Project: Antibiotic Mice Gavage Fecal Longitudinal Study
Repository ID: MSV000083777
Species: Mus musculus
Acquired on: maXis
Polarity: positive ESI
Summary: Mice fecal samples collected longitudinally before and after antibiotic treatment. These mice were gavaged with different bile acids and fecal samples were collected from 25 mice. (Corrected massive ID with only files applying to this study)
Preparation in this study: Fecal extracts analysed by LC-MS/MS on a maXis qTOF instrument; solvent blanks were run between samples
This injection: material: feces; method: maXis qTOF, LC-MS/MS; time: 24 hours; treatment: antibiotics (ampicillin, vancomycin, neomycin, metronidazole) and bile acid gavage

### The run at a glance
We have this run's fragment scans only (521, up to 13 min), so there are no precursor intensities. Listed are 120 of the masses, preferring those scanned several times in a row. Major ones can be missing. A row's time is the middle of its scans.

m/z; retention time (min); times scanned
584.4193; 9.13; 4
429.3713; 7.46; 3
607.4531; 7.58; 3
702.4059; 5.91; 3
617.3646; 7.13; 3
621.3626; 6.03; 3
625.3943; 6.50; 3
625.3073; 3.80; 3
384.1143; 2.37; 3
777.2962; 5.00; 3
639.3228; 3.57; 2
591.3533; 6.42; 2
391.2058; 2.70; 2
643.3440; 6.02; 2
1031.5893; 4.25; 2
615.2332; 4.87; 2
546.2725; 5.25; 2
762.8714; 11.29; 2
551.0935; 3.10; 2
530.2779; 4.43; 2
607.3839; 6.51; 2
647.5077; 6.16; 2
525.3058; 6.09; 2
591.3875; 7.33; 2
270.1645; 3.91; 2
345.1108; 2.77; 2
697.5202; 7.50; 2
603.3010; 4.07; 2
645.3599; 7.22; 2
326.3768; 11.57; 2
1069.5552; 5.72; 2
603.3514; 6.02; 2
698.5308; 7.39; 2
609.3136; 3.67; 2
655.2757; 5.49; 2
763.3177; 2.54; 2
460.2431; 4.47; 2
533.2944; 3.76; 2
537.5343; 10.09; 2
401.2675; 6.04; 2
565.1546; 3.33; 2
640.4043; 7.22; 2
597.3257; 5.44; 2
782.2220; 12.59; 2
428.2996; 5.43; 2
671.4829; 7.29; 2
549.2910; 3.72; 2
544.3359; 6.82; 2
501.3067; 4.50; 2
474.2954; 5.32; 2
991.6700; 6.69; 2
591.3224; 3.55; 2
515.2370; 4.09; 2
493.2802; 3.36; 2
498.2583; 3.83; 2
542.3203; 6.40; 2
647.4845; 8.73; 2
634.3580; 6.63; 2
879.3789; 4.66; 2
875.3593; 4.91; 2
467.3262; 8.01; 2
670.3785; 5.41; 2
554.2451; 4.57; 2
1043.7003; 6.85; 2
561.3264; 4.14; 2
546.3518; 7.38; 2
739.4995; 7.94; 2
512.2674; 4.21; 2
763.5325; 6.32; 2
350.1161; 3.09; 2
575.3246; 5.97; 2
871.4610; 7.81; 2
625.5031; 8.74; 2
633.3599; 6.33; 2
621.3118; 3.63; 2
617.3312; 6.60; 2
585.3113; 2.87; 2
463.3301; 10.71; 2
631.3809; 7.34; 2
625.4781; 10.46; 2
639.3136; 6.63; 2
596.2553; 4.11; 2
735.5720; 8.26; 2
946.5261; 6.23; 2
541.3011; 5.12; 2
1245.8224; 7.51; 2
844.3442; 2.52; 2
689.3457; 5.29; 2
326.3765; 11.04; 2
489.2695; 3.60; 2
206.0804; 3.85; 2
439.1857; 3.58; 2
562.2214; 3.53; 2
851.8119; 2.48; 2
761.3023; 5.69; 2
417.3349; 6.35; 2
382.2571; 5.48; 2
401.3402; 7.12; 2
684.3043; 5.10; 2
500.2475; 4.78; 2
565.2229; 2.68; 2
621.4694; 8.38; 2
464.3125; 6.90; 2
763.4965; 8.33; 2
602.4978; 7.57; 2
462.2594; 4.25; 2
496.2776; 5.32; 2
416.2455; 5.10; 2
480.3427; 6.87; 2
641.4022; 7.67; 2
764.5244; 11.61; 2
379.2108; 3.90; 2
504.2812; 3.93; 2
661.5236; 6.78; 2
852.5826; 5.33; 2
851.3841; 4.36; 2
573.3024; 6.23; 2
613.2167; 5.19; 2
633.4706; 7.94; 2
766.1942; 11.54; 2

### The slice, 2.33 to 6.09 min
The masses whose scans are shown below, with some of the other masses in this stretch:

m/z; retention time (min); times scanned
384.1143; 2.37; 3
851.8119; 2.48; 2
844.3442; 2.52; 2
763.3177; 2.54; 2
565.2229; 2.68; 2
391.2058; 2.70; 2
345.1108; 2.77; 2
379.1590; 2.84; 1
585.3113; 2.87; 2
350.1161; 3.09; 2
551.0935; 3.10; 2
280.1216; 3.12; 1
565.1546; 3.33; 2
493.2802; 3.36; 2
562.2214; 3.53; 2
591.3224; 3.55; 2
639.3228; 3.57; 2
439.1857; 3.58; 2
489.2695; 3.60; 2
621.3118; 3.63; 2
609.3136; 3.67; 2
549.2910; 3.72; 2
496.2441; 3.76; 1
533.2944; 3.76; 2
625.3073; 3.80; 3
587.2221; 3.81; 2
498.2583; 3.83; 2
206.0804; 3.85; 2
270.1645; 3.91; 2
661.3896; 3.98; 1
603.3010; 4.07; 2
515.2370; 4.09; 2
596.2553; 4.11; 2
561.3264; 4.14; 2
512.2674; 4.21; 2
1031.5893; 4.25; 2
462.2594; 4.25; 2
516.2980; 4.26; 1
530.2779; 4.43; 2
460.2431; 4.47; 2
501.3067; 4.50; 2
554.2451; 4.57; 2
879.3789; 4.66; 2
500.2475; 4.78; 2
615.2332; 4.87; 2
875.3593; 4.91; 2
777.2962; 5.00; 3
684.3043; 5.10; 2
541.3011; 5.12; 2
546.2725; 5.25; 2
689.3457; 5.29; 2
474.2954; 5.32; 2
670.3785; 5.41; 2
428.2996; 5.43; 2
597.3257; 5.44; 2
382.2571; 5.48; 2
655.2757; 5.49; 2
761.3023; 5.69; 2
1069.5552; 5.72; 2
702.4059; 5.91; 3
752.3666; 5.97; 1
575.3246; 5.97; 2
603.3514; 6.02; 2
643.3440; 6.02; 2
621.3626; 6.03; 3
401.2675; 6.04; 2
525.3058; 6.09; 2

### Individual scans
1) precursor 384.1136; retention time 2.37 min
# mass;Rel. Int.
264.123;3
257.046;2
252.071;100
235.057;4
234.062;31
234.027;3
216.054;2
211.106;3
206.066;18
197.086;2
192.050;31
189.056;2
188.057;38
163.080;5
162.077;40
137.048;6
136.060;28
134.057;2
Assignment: [M+H]+, C14H17N5O8, O=C(O)CC(Nc1ncnc2c1ncn2C1OC(CO)C(O)C1O)C(=O)O, S-N6-succinyladenosine [level 2]. (Nucleosides, nucleotides, and analogues / Purine nucleosides).
Peak assignments: m/z 136.060 C4H10NO4+; m/z 162.077 C7H8N5+; m/z 188.057 C10H8N2O2+•; m/z 206.066 C8H8N5O2+ (C6H10O6 lost); m/z 252.071 C9H10N5O4+ from *n1cnc2c(NC(CC(=O)O)C(=O)O)ncnc21

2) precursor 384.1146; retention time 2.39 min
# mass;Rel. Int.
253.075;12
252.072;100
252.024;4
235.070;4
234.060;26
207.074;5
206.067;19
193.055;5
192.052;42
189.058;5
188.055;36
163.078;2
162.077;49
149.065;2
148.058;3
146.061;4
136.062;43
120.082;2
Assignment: [M+H]+, C14H17N5O8, n1cnc(NC(CC(=O)O)C(=O)O)c2ncn(C3OC(CO)C(O)C3O)c12, S-N6-succinyladenosine [level 2].
Peak assignments: m/z 136.062 C7H8N2O+•; m/z 162.077 C7H8N5+; m/z 206.067 C8H8N5O2+ (C6H10O6 lost); m/z 252.072 C9H10N5O4+ from *n1cnc2c(NC(CC(=O)O)C(=O)O)ncnc21

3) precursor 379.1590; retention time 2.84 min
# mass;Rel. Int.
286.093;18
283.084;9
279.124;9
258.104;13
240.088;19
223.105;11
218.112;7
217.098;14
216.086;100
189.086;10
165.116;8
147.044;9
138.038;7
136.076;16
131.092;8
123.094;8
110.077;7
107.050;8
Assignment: Unknown.

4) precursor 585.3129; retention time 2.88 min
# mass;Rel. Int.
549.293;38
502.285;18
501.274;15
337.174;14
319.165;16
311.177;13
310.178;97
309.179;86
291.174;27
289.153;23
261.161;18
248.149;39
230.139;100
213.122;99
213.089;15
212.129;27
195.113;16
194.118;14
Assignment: Likely formula C27H44N4O10 ([M+H]+, ion C27H45N4O10+). Estimated probability 0.92. Likely class: Carboxylic acids and derivatives.
Peak assignments: m/z 194.118 C11H16NO2+; m/z 195.113 C10H15N2O2+; m/z 212.129 C14H16N2+•; m/z 213.122 C10H17N2O3+; m/z 230.139 C14H18N2O+•; m/z 248.149 C11H22NO5+; m/z 261.161 C20H21+; m/z 289.153 C16H21N2O3+; m/z 291.174 C21H23O+; m/z 309.179 C16H25N2O4+; m/z 310.178 C20H24NO2+; m/z 311.177 C24H23+; m/z 319.165 C17H23N2O4+; m/z 337.174 C17H25N2O5+; m/z 502.285 C24H42N2O9+•
Candidates for C27H44N4O10 [M+H]+, with the chance of each: CC(C)CC(NCC(=O)C(O)C(O)C(O)CO)C(=O)N1CCCC1C(=O)N1CCCC1C(=O)N1CCCC1C(=O)O (in silico) 0.15; CCC(C)C(NCC(=O)C(O)C(O)C(O)CO)C(=O)N1CCCC1C(=O)N1CCCC1C(=O)N1CCCC1C(=O)O (in silico) 0.05; none of these 0.80

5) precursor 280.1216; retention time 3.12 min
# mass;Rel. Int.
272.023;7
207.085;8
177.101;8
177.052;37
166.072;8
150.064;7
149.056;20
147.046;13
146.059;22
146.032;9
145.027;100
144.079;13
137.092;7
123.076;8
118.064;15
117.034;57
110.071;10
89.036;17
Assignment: By mass alone: 144.079 C10H10N+, 118.064 C8H8N+.

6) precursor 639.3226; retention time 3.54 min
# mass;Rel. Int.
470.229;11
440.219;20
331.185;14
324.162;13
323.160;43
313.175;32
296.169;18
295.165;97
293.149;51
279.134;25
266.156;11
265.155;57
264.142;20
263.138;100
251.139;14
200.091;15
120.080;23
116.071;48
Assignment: Likely formula C30H46N4O11 ([M+H]+, ion C30H47N4O11+). Estimated probability 0.93. Likely class: Carboxylic acids and derivatives.
Peak assignments: m/z 116.071 C5H10NO2+; m/z 120.080 C8H10N+; m/z 200.091 C9H14NO4+; m/z 251.139 C13H19N2O3+; m/z 263.138 C14H19N2O3+; m/z 265.155 C14H21N2O3+; m/z 279.134 C14H19N2O4+; m/z 293.149 C15H21N2O4+; m/z 295.165 C15H23N2O4+; m/z 313.175 C15H25N2O5+; m/z 323.160 C16H23N2O5+; m/z 331.185 C15H27N2O6+; m/z 440.219 C17H34N3O10+ (C13H13NO lost); m/z 470.229 C27H34O7+•
Candidates for C30H46N4O11 [M+H]+, with the chance of each: CC(C)CC(NC(=O)C(NCC(=O)C(O)C(O)C(O)CO)C(C)O)C(=O)NC(Cc1ccccc1)C(=O)N1CCCC1C(=O)O (in silico) 0.18; none of these 0.82

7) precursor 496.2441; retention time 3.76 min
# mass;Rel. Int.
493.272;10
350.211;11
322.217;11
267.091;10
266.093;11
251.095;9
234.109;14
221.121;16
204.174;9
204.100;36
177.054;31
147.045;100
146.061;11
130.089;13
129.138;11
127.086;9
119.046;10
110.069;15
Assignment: By mass alone: 129.138 C7H17N2+.

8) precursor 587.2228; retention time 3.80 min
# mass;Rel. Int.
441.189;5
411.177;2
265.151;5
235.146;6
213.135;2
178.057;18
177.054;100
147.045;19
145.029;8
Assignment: Likely formula C29H34N2O11 ([M+H]+, ion C29H35N2O11+). Estimated probability 0.93.
Peak assignments: m/z 145.029 C9H5O2+; m/z 177.054 C10H9O3+; m/z 235.146 C18H19+; m/z 441.189 C25H29O7+ (C4H6N2O4 lost)

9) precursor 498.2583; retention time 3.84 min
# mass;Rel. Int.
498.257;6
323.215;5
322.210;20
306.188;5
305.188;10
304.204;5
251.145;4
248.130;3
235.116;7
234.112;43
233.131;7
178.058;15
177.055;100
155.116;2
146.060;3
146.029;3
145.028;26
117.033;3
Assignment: Level 3: C27H35N3O6 | [M+H]+ | Di-feruloyl-spermidine or isomer | COc1cc(C=CC(=O)NCCCCNCCCNC(=O)C=Cc2ccc(O)c(OC)c2)ccc1O. Class: Phenols.
Peak assignments: m/z 145.028 C9H5O2+; m/z 177.055 C10H9O3+; m/z 234.112 C13H16NO3+; m/z 305.188 C22H25O+ (C5H11N3O5 lost); m/z 322.210 C17H28N3O3+ (C10H8O3 lost); m/z 498.257 C27H36N3O6+ precursor

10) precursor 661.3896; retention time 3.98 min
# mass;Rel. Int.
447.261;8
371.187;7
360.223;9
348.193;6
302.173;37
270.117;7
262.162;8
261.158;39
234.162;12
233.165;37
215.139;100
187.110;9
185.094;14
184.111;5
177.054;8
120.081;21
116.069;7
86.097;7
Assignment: Likely formula C33H52N6O8 ([M+H]+, ion C33H53N6O8+). Estimated probability 0.93. Likely class: Polypeptides.
Peak assignments: m/z 86.097 C5H12N+; m/z 177.054 C10H9O3+; m/z 184.111 C13H14N+; m/z 185.094 C11H11N3+•; m/z 187.110 C13H15O+; m/z 215.139 C10H19N2O3+; m/z 261.158 C15H21N2O2+; m/z 302.173 C18H24NO3+; m/z 348.193 C23H26NO2+; m/z 360.223 C15H30N5O5+; m/z 371.187 C11H27N6O8+; m/z 447.261 C23H35N4O5+
Candidates for C33H52N6O8 [M+H]+, with the chance of each: CC(C)CC(NC(=O)C(N)Cc1ccccc1)C(=O)NC(C(=O)NC(CO)C(=O)N1CCCC1C(=O)NC(C(=O)O)C(C)C)C(C)C (in silico) 0.09; CCC(C)C(NC(=O)C(N)Cc1ccccc1)C(=O)NC(C(=O)NC(CO)C(=O)N1CCCC1C(=O)NC(C(=O)O)C(C)C)C(C)C (in silico) 0.05; none of these 0.86

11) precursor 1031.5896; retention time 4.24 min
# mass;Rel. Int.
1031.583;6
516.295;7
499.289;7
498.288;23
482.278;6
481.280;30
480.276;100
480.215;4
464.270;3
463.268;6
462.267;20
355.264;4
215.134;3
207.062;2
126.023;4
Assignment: Ion formula C52H91N2O14S2+; adduct and structure open. Estimated probability 1.00. Likely class: Steroids and steroid derivatives.

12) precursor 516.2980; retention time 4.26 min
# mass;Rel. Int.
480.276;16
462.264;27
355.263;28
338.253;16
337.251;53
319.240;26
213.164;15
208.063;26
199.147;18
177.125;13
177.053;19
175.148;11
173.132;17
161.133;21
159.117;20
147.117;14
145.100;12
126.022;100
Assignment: Likely formula C26H45NO7S ([M+H]+, ion C26H46NO7S+). Estimated probability 0.97. Likely class: Steroids and steroid derivatives.
Peak assignments: m/z 126.022 C2H8NO3S+; m/z 145.100 C11H13+; m/z 147.117 C11H15+; m/z 159.117 C12H15+; m/z 161.133 C12H17+; m/z 173.132 C13H17+; m/z 177.053 C10H9O3+; m/z 177.125 C12H17O+; m/z 199.147 C15H19+; m/z 208.063 C7H14NO4S+; m/z 319.240 C24H31+; m/z 337.251 C24H33O+; m/z 462.264 C26H40NO4S+ (3 H2O lost); m/z 480.276 C26H42NO5S+ (2 H2O lost)

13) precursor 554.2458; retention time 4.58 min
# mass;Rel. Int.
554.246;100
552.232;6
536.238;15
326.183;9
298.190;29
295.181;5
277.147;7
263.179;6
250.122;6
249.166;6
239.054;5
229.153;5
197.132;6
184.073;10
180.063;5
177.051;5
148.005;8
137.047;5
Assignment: Level 4: C28H30F3N7O2 | [M+H]+.
Peak assignments: m/z 249.166 C13H23F2O2+; m/z 277.147 C11H19F2N4O2+; m/z 536.238 C28H29F3N7O+ (H2O lost); m/z 554.246 C28H31F3N7O2+ precursor

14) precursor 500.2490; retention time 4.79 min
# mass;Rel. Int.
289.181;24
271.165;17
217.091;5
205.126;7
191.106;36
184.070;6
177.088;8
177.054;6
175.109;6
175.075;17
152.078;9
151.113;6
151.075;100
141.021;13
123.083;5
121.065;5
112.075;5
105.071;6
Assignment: Ion formula C24H38NO10+; adduct and structure open. Estimated probability 0.99.
Peak assignments: m/z 121.065 C8H9O+; m/z 151.075 C9H11O2+; m/z 175.075 C11H11O2+; m/z 177.054 C10H9O3+; m/z 191.106 C12H15O2+; m/z 289.181 C21H23N+•

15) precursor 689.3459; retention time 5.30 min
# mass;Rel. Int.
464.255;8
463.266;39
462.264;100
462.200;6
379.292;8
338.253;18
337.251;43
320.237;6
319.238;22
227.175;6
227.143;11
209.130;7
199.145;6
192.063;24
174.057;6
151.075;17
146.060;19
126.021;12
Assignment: Best ion formula, uncertain: C36H53N2O9S+. Estimated probability 0.53.
Peak assignments: m/z 146.060 C9H8NO+; m/z 151.075 C9H11O2+; m/z 174.057 C7H12NO2S+; m/z 209.130 C8H21N2O2S+; m/z 227.143 C16H19O+; m/z 227.175 C12H23N2O2+; m/z 379.292 C22H39N2O3+
Candidates for C36H52N2O9S [M+H]+, with the chance of each: CC(CCC(=O)NCCS(=O)(=O)O)C1CCC2C3C(O)CC4CC(OC(=O)CC5C(=O)Nc6ccccc65)CCC4(C)C3CC(O)C12C (in silico) 0.16; none of these 0.84

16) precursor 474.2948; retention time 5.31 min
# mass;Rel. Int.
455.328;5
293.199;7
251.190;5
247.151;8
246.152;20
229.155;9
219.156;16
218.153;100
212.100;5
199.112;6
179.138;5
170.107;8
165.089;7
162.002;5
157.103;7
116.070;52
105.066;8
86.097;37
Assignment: By mass alone: 116.070 C5H10NO2+, 86.097 C5H12N+. Commonly read as 86.097 (leucine or isoleucine immonium), though other structures fit.

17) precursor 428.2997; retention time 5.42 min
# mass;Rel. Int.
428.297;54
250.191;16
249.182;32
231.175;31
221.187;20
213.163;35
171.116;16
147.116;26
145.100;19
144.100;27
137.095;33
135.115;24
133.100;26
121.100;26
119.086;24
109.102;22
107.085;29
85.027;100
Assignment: acylcarnitine; CAR 16:2;O2; C23H41NO6; [M+H]+. Only the carbons, unsaturation and extra oxygens of the chain are known.
Peak assignments: m/z 85.027 C4H5O2+; m/z 107.085 C8H11+; m/z 121.100 C9H13+; m/z 133.100 C10H13+; m/z 137.095 C9H13O+; m/z 145.100 C11H13+; m/z 147.116 C11H15+; m/z 171.116 C13H15+; m/z 213.163 C16H21+; m/z 231.175 C16H23O+; m/z 249.182 C16H25O2+ (C7H17NO4 lost); m/z 250.191 C16H26O2+•; m/z 428.297 C23H42NO6+ precursor

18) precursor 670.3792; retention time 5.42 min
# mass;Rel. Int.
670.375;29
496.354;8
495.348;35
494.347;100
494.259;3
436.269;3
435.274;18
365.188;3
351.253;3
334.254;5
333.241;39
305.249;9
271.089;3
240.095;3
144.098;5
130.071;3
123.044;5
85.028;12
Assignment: Likely formula C34H55NO12 ([M+H]+, ion C34H56NO12+). Estimated probability 0.87.
Peak assignments: m/z 85.028 C4H5O2+; m/z 333.241 C21H33O3+; m/z 435.274 C25H39O6+; m/z 494.347 C28H48NO6+ (C6H8O6 lost); m/z 670.375 C34H56NO12+ precursor
Candidates for C34H55NO12 [M+H]+, with the chance of each: C[N+](C)(C)CC(CC(=O)[O-])OC(=O)CCCCCCCCCCCCCCc1cc(O)cc(OC2OC(C(=O)O)C(O)C(O)C2O)c1 (in silico) 0.22; none of these 0.78

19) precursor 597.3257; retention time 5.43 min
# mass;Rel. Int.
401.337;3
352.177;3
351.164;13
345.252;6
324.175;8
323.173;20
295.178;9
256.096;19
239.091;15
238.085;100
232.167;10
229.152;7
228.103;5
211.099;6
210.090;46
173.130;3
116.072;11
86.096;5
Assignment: Best ion formula, uncertain: C32H45N4O7+. This ion alone may not settle the call. Estimated probability 0.64.
Peak assignments: m/z 86.096 C5H12N+; m/z 210.090 C14H12NO+; m/z 229.152 C11H21N2O3+; m/z 238.085 C15H12NO2+; m/z 256.096 C15H14NO3+; m/z 295.178 C19H23N2O+; m/z 323.173 C20H23N2O2+; m/z 345.252 C21H33N2O2+; m/z 351.164 C16H23N4O5+

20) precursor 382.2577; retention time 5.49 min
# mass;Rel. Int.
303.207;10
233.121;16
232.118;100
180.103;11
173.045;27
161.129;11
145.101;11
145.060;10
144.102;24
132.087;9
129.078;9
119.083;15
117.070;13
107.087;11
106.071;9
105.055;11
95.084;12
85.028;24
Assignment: Best ion formula, uncertain: C21H36NO5+. Estimated probability 0.81.
Peak assignments: m/z 85.028 C4H5O2+; m/z 105.055 C4H9O3+; m/z 117.070 C9H9+; m/z 145.101 C11H13+; m/z 232.118 C10H18NO5+ (C11H18 lost)

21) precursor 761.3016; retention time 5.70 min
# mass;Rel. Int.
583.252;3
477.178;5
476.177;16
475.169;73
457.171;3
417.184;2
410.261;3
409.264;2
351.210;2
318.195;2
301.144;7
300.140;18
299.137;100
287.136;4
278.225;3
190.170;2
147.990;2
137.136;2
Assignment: Tentatively Bilirubin glucuronide, C=CC1=C(C)C(=Cc2[nH]c(Cc3[nH]c(C=C4NC(=O)C(C)=C4C=C)c(C)c3CCC(=O)O)c(CCC(=O)OC3OC(C(=O)O)C(O)C(O)C3O)c2C)NC1=O or a related isomer (C39H44N4O12, [M+H]+). Estimated probability 0.52. Likely class: Tetrapyrroles and derivatives.
Peak assignments: m/z 287.136 C16H19N2O3+; m/z 299.137 C17H19N2O3+; m/z 475.169 C23H27N2O9+
Candidates for C39H44N4O12 [M+H]+, with the chance of each: Bilirubin glucuronide, C=CC1=C(C)C(=Cc2[nH]c(Cc3[nH]c(C=C4NC(=O)C(C)=C4C=C)c(C)c3CCC(=O)O)c(CCC(=O)OC3OC(C(=O)O)C(O)C(O)C3O)c2C)NC1=O 0.23; mono(glucosyluronic acid)bilirubin, C=CC1=C(C)C(=Cc2[nH]c(Cc3[nH]c(C=C4NC(=O)C(C)=C4C=C)c(C)c3CCC(=O)OC3OC(C(=O)O)C(O)C(O)C3O)c(CCC(=O)O)c2C)NC1=O 0.21; C=CC1=C(C)C(=Cc2[nH]c(Cc3[nH]c(C=C4NC(=O)C(C)=C4C=C)c(C)c3CCC(=O)O)c(CCC(=O)OC3C(O)C(O)OC(C(=O)O)C3O)c2C)NC1=O 0.03; C=CC1=C(C)C(=Cc2[nH]c(Cc3[nH]c(C=C4NC(=O)C(C)=C4C=C)c(C)c3CCC(=O)O)c(CCC(=O)OC3C(O)OC(C(=O)O)C(O)C3O)c2C)NC1=O 0.03; none of these 0.50

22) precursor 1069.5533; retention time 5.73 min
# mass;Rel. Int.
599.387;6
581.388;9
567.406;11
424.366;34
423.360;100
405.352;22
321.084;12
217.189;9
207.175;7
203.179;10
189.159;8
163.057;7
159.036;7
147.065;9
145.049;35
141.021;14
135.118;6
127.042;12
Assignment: Best ion formula, uncertain: C54H85O21+. The call may need more than this one scan. Estimated probability 0.56.
Peak assignments: m/z 145.049 C6H9O4+; m/z 147.065 C6H11O4+; m/z 203.179 C15H23+; m/z 423.360 C30H47O+; m/z 599.387 C36H55O7+
Candidates for C54H84O21 [M+H]+, with the chance of each: Soyasaponin bg, CC1=C(O)C(=O)CC(OC2CC(C)(C)CC3C4=CCC5C6(C)CCC(OC7OC(C(=O)O)C(O)C(O)C7OC7OC(CO)C(O)C(O)C7OC7OC(C)C(O)C(O)C7O)C(C)(CO)C6CCC5(C)C4(C)CCC23C)O1 0.33; none of these 0.67

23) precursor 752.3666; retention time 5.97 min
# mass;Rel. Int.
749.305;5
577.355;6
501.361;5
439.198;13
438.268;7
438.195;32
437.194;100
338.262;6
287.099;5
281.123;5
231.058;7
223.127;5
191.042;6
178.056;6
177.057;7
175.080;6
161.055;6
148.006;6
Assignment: Best ion formula, uncertain: C36H59NNaO12S+. This ion alone may not settle the call. Estimated probability 0.61.
Peak assignments: m/z 148.006 C4H6NO3S+; m/z 177.057 C7H13O3S+; m/z 281.123 C11H21O8+

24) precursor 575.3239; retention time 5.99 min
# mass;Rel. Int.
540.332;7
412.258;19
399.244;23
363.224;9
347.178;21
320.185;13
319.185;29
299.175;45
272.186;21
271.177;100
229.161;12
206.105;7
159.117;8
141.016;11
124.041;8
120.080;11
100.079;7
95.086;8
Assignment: By mass alone: 120.080 C8H10N+, 95.086 C7H11+.

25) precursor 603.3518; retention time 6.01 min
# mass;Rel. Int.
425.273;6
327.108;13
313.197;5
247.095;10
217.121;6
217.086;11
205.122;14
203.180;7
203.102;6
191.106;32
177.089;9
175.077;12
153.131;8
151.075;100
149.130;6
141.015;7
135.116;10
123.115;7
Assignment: Ion formula C34H51O9+; adduct and structure open. Estimated probability 0.92.
Peak assignments: m/z 135.116 C10H15+; m/z 151.075 C9H11O2+; m/z 177.089 C11H13O2+; m/z 191.106 C12H15O2+; m/z 205.122 C13H17O2+; m/z 217.086 C13H13O3+; m/z 217.121 C14H17O2+; m/z 247.095 C14H15O4+; m/z 425.273 C20H41O9+ (C14H10 lost)

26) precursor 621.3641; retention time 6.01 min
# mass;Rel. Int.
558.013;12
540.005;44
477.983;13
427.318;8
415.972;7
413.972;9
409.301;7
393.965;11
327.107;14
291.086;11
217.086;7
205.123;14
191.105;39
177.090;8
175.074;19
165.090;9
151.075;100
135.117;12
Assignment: Likely formula C34H52O10 ([M+H]+, ion C34H53O10+). Estimated probability 0.75. Likely class: Prenol lipids.
Peak assignments: m/z 135.117 C10H15+; m/z 151.075 C9H11O2+; m/z 165.090 C10H13O2+; m/z 175.074 C11H11O2+; m/z 177.090 C11H13O2+; m/z 191.105 C12H15O2+; m/z 217.086 C13H13O3+; m/z 291.086 C15H15O6+; m/z 327.107 C15H19O8+; m/z 427.318 C28H43O3+ (C6H10O7 lost)

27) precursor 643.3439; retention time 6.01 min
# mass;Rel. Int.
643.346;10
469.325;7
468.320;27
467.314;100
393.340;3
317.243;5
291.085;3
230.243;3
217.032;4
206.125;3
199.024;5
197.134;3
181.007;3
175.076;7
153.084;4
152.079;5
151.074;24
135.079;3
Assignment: Elutes with scan 26, and the two masses fit one molecule, C34H52O10, as [M+H]+ there and [M+Na]+ here. That would make the ion C34H52NaO10+.
Peak assignments: m/z 151.074 C9H11O2+; m/z 199.024 C8H7O6+; m/z 217.032 C8H9O7+; m/z 317.243 C19H34NaO2+; m/z 643.346 C34H52NaO10+ precursor

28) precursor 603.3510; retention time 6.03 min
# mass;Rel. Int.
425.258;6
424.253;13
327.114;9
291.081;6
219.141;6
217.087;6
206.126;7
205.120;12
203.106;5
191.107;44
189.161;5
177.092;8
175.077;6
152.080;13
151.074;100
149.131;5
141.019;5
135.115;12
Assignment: Ion formula C34H51O9+; adduct and structure open. This ion alone may not settle the call. Estimated probability 0.92.
Peak assignments: m/z 135.115 C10H15+; m/z 149.131 C11H17+; m/z 151.074 C9H11O2+; m/z 203.106 C13H15O2+; m/z 327.114 C26H15+

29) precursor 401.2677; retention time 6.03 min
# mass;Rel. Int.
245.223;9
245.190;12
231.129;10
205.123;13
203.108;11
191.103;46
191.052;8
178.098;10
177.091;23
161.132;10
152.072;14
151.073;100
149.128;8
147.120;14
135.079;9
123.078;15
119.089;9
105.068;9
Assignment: Likely formula C25H36O4 ([M+H]+, ion C25H37O4+). Much of the strong signal is not assigned to this ion.

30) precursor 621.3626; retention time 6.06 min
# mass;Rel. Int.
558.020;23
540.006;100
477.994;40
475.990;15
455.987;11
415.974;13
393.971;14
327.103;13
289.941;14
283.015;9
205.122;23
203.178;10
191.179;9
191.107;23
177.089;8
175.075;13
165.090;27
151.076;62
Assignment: Ion formula C34H53O10+; adduct and structure open. This scan alone may not settle the call. Much of the strong signal is not assigned to this ion.

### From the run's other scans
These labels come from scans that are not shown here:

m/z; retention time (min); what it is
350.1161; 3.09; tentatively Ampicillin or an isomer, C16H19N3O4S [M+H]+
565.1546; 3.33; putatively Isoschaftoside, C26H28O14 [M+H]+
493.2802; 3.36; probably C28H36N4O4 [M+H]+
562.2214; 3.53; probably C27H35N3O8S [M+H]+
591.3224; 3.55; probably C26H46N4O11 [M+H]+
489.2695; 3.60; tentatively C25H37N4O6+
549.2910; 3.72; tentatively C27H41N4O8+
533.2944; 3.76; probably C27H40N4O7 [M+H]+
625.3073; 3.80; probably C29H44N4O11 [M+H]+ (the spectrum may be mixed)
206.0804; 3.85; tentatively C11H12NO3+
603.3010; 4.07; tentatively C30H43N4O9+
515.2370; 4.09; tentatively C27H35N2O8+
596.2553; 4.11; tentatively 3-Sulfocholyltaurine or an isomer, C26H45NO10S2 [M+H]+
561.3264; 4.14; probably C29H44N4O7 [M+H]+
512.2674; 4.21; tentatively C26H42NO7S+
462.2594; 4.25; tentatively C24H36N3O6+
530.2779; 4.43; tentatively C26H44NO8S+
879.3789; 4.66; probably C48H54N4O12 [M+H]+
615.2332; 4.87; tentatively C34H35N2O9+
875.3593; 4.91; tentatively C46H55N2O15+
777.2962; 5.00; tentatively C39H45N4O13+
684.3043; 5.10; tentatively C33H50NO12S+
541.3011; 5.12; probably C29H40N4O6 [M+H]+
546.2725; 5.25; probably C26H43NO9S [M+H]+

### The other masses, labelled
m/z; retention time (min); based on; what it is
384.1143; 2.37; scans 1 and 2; putatively S-N6-succinyladenosine, C14H17N5O8 [M+H]+
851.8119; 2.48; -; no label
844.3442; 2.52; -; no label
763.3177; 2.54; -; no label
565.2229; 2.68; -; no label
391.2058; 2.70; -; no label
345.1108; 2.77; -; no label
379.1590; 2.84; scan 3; no label
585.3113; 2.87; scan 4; probably C27H44N4O10 [M+H]+
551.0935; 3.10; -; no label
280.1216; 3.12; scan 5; no label
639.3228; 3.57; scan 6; probably C30H46N4O11 [M+H]+
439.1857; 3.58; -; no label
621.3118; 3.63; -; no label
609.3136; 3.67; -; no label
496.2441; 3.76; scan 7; no label
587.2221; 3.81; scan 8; probably C29H34N2O11 [M+H]+
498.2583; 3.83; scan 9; tentatively Di-feruloyl-spermidine or an isomer, C27H35N3O6 [M+H]+
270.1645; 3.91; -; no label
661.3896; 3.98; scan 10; probably C33H52N6O8 [M+H]+
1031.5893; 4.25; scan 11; C52H91N2O14S2+
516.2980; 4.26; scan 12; probably C26H45NO7S [M+H]+
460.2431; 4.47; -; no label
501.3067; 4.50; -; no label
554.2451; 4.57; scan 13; probably C28H30F3N7O2 [M+H]+
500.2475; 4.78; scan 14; C24H38NO10+
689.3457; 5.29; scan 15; tentatively C36H53N2O9S+
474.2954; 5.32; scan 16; no label
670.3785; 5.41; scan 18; probably C34H55NO12 [M+H]+
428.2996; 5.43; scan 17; CAR 16:2;O2, C23H41NO6 [M+H]+
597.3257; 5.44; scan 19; tentatively C32H45N4O7+
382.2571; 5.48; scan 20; tentatively C21H36NO5+
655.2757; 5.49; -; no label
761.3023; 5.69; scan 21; tentatively Bilirubin glucuronide or an isomer, C39H44N4O12 [M+H]+
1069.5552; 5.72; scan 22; tentatively C54H85O21+
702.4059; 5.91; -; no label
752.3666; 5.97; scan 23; tentatively C36H59NNaO12S+
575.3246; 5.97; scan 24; no label
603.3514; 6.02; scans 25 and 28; C34H51O9+
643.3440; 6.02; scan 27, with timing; probably [M+Na]+ of the molecule that gives 621.3626 (C34H52O10)
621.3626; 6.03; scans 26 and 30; probably C34H52O10 [M+H]+
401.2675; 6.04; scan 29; probably C25H36O4 [M+H]+ (the spectrum may be mixed)
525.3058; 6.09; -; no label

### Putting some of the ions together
- At 6.03 min, 2 masses probably come from one molecule, C34H52O10: 621.3626 [M+H]+ and 643.3440 [M+Na]+.